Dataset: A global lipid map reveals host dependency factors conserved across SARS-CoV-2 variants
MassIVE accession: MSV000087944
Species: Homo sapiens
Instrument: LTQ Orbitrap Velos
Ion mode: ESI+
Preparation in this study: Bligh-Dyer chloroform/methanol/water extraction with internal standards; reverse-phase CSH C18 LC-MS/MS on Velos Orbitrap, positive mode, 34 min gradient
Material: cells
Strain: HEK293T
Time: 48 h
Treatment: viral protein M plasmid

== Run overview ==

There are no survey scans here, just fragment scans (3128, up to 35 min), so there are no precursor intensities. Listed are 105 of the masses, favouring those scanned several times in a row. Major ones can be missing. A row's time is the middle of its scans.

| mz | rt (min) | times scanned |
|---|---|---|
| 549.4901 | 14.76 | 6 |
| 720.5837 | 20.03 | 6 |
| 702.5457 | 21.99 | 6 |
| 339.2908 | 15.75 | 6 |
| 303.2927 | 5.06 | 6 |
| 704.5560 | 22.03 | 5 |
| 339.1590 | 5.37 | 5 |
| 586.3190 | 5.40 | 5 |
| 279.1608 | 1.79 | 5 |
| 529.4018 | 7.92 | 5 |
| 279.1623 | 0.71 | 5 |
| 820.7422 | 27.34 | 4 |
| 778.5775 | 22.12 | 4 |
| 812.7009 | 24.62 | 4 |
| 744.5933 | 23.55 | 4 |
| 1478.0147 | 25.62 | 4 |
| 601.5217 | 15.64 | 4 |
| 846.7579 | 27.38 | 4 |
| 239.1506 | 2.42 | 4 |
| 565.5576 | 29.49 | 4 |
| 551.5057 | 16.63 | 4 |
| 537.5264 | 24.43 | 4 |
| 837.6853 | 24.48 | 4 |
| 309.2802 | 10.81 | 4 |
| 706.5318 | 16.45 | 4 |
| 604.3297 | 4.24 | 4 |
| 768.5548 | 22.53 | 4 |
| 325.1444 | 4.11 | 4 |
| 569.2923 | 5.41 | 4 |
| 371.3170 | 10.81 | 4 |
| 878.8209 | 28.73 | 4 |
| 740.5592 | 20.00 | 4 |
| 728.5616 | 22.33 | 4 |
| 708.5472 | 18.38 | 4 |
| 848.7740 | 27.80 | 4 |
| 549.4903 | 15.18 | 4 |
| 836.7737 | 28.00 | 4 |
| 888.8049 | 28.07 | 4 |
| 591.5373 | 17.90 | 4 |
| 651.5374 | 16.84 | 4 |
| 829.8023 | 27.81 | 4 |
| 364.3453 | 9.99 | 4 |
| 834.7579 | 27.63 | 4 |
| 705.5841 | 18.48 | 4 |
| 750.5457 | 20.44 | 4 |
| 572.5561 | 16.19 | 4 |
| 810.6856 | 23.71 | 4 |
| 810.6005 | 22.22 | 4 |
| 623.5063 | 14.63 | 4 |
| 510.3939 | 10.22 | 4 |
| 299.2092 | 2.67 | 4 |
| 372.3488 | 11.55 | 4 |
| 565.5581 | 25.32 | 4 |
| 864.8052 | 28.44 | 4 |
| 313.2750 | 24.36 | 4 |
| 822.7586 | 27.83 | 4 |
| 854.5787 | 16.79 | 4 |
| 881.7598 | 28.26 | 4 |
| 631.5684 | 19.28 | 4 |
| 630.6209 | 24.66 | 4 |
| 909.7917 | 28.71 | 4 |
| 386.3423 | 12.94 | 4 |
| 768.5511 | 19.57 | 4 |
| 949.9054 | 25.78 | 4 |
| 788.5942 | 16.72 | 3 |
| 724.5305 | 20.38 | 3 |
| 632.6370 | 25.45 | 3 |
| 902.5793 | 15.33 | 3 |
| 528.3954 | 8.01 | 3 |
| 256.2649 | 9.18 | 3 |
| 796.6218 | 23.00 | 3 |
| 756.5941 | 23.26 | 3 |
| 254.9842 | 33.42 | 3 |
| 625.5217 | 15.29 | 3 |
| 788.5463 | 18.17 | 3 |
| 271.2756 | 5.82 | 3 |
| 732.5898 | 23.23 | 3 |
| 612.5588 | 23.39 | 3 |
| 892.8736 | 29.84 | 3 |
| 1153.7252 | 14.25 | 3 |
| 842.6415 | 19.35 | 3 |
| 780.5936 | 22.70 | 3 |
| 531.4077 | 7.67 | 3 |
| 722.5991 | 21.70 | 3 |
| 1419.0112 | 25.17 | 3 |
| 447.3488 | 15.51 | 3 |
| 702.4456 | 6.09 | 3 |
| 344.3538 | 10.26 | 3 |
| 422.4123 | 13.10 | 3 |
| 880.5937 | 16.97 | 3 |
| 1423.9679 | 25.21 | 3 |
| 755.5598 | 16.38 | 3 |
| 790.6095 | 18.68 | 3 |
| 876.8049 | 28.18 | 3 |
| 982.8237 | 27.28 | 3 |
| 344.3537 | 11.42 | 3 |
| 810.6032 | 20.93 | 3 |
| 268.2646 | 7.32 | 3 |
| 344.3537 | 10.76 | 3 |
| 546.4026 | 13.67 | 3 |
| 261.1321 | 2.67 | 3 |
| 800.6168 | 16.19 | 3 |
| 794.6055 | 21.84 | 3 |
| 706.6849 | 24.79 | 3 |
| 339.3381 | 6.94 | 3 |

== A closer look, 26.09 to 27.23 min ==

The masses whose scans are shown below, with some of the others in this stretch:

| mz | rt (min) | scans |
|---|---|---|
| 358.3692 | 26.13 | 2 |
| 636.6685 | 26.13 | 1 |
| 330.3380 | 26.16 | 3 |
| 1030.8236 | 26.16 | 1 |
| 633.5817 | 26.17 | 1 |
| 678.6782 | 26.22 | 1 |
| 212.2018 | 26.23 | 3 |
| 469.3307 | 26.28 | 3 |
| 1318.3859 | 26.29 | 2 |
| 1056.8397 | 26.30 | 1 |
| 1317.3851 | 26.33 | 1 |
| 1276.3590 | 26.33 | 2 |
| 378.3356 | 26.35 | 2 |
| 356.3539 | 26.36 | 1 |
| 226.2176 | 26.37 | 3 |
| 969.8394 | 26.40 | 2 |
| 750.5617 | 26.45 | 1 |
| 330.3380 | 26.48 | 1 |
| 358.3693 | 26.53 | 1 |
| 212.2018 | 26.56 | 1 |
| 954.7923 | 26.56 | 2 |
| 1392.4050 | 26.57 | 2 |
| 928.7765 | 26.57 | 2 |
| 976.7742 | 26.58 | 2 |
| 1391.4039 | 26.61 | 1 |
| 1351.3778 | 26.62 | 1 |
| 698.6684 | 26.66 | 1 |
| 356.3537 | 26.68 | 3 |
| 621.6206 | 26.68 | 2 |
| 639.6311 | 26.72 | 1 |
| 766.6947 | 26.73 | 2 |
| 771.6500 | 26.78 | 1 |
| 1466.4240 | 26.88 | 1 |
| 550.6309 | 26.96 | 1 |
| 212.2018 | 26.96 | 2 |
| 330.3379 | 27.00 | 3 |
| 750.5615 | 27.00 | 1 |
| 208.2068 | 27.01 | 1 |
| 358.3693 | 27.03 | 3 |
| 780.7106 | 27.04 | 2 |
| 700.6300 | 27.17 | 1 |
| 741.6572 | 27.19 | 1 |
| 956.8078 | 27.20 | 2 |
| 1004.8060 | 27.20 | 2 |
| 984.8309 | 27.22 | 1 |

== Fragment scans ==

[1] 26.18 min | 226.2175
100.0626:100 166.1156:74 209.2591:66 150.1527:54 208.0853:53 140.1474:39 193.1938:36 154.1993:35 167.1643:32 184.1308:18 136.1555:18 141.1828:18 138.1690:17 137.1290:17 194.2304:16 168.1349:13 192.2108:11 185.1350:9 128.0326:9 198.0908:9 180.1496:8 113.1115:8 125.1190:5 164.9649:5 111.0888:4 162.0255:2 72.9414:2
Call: Tentative composition C14H28NO+. This scan alone may not settle the call. Much of the strong signal is not assigned to this ion.

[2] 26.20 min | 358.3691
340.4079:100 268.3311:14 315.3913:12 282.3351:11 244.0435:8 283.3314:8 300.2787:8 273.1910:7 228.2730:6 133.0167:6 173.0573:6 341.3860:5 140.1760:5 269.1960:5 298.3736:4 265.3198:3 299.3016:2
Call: Tentative composition C22H48NO2+.

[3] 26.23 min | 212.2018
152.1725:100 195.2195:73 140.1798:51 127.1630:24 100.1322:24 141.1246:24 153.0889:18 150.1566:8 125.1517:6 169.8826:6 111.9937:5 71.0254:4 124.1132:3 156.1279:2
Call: Tentative composition C13H26NO+. This scan alone may not settle the call. Much of the strong signal is not assigned to this ion.

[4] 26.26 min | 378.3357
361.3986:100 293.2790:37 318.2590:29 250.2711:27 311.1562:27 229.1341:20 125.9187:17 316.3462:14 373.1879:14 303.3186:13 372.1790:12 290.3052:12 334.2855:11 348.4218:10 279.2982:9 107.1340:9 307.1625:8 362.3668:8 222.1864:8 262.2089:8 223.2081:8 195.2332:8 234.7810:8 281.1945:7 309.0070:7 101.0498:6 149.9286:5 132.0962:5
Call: The ion is C22H45NNaO2+. Another ion of the same compound would help confirm this. Much of the strong signal is not assigned to this ion.

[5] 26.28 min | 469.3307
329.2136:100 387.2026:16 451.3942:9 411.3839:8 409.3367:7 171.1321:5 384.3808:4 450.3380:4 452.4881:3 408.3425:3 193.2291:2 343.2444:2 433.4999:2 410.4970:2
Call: Tentative composition C28H46NaO4+. (p = 0.68).
Annotated peaks:
- 329.2136 = C21H29O3+

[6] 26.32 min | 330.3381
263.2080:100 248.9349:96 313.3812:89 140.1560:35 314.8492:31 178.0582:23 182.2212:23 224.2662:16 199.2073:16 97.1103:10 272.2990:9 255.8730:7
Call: Tentative composition C20H44NO2+. Much of the strong signal is not assigned to this ion.

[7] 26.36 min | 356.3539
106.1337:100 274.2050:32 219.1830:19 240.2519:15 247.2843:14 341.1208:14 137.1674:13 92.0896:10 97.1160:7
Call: The ion is C22H46NO2+. Much of the strong signal is not assigned to this ion.

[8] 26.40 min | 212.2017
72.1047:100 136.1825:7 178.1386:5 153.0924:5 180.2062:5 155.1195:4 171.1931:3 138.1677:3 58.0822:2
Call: Tentative composition C13H26NO+. Much of the strong signal is not assigned to this ion.

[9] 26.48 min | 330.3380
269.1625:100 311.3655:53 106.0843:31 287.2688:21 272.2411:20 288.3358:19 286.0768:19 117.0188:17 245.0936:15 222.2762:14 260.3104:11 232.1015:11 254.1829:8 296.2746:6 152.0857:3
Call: Tentative composition C20H44NO2+. Much of the strong signal is not assigned to this ion.

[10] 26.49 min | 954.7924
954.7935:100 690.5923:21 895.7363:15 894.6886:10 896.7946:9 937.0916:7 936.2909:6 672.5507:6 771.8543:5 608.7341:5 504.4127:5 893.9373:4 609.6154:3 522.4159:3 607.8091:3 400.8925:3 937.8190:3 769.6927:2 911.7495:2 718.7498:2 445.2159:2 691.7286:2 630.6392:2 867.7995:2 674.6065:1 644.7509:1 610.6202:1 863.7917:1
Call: Tentative composition C56H109NO8P+. Another ion of the same compound would help confirm this.

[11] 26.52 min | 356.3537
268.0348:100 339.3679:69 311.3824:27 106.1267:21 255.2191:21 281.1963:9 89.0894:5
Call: The ion is C22H46NO2+. Much of the strong signal is not assigned to this ion.

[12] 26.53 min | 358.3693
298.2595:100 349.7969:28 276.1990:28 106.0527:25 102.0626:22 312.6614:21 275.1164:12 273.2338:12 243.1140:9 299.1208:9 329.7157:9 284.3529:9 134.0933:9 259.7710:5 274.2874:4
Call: Tentative composition C22H48NO2+. Much of the strong signal is not assigned to this ion.

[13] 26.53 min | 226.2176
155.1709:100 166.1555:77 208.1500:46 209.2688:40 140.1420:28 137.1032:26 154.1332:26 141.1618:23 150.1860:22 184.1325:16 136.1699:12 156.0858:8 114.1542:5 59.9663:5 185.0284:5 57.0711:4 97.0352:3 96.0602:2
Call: Tentative composition C14H28NO+. This scan alone may not settle the call. Much of the strong signal is not assigned to this ion.

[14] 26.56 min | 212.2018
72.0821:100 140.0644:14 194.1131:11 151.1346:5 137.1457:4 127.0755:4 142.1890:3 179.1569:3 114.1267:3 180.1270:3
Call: Tentative composition C13H26NO+. (p = 0.69).
Candidates for C13H25NO [M+H]+, with the chance of each:
- 2-[(dipropylamino)methyl]cyclohexan-1-one, CCCN(CCC)CC1CCCCC1=O 10%
- other 90%
Annotated peaks:
- 72.0821 = C4H10N+

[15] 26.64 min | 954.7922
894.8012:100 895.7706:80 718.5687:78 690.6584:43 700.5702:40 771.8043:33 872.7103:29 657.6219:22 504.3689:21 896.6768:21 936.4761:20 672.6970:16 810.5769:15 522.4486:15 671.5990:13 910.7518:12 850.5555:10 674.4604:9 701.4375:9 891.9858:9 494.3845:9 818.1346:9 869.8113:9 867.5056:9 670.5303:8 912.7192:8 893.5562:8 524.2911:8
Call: Tentative composition C56H109NO8P+. Another ion of the same compound would help confirm this.

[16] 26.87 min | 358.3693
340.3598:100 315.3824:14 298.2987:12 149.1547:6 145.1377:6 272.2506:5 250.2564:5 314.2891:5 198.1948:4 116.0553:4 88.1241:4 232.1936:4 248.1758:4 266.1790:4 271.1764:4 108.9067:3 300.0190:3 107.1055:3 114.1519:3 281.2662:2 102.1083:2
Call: The ion is C22H48NO2+. (p = 0.98).
Annotated peaks:
- 340.3598 = C22H46NO+ loss of H2O

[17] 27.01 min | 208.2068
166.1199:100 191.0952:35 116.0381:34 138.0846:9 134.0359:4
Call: Tentative composition C14H26N+. Much of the strong signal is not assigned to this ion.

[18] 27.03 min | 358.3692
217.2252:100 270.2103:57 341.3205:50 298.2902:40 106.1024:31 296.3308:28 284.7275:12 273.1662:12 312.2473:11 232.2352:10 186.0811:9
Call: Tentative composition C22H48NO2+.

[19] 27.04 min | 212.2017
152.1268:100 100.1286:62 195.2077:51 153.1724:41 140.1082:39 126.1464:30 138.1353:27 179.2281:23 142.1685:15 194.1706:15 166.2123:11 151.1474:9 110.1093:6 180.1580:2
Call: Tentative composition C13H26NO+. Much of the strong signal is not assigned to this ion.

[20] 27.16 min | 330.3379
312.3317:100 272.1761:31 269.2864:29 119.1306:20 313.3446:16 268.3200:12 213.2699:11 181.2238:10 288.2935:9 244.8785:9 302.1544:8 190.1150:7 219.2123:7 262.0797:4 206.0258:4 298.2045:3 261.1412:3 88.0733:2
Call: Tentative composition C20H44NO2+.

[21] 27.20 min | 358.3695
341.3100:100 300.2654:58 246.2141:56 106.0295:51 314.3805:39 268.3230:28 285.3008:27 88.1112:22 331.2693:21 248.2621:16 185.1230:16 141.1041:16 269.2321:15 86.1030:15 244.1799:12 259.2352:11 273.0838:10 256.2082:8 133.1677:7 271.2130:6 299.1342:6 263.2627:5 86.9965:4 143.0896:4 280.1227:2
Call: Tentative composition C22H48NO2+.

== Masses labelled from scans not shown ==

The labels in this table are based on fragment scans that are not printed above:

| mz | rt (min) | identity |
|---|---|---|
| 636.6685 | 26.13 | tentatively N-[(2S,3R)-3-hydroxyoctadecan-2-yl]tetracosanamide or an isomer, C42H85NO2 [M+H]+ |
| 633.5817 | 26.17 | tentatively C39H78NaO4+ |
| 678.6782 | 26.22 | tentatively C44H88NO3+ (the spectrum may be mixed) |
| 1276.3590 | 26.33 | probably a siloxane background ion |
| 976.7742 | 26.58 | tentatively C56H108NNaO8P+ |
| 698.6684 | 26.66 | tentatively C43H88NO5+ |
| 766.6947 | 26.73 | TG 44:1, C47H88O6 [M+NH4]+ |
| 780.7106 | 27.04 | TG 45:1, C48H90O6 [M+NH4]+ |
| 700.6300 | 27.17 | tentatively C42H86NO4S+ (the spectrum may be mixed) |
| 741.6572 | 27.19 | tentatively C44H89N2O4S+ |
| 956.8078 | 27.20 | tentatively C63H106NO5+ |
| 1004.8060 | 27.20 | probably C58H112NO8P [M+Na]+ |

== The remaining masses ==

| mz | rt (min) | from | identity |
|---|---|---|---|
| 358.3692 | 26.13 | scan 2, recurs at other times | tentatively C22H48NO2+ (perhaps background, or a peak's tail) |
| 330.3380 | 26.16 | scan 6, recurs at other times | tentatively C20H44NO2+ (the spectrum may be mixed) (perhaps background, or a peak's tail) |
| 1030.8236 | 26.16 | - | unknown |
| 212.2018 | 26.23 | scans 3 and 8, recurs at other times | tentatively C13H26NO+ (the spectrum may be mixed) (perhaps background, or a peak's tail) |
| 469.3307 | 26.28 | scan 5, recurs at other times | tentatively C28H46NaO4+ (perhaps background, or a peak's tail) |
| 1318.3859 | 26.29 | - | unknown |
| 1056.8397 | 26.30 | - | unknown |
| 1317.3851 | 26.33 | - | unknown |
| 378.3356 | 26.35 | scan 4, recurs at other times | probably C22H45NNaO2+ (the spectrum may be mixed) (perhaps background, or a peak's tail) |
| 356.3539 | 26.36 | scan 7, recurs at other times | probably C22H46NO2+ (the spectrum may be mixed) (perhaps background, or a peak's tail) |
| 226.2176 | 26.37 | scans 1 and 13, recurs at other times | tentatively C14H28NO+ (the spectrum may be mixed) (perhaps background, or a peak's tail) |
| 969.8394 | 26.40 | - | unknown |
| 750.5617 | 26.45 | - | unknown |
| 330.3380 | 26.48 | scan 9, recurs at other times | tentatively C20H44NO2+ (the spectrum may be mixed) (perhaps background, or a peak's tail) |
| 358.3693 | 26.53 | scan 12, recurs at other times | tentatively C22H48NO2+ (the spectrum may be mixed) (perhaps background, or a peak's tail) |
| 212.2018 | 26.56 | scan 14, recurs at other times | tentatively C13H26NO+ (perhaps background, or a peak's tail) |
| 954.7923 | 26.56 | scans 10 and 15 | tentatively C56H109NO8P+ |
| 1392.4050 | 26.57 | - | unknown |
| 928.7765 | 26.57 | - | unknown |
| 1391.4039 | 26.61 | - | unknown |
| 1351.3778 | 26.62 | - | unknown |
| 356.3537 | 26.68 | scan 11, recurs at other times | probably C22H46NO2+ (the spectrum may be mixed) (perhaps background, or a peak's tail) |
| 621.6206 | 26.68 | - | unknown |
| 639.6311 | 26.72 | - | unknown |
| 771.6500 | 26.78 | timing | probably [M+Na]+ of the molecule that gives 766.6947 (TG 44:1) |
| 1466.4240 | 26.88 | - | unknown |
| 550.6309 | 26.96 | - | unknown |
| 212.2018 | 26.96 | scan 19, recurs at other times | tentatively C13H26NO+ (the spectrum may be mixed) (perhaps background, or a peak's tail) |
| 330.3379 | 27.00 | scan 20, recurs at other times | tentatively C20H44NO2+ (perhaps background, or a peak's tail) |
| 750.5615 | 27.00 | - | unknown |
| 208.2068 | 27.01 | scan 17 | tentatively C14H26N+ (the spectrum may be mixed) |
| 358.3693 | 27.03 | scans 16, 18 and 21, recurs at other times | C22H48NO2+ (perhaps background, or a peak's tail) |
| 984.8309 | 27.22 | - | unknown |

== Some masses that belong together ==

- At 26.73 min, 2 masses probably come from one molecule, TG 44:1 (C47H88O6): 766.6947 [M+NH4]+ and 771.6500 [M+Na]+.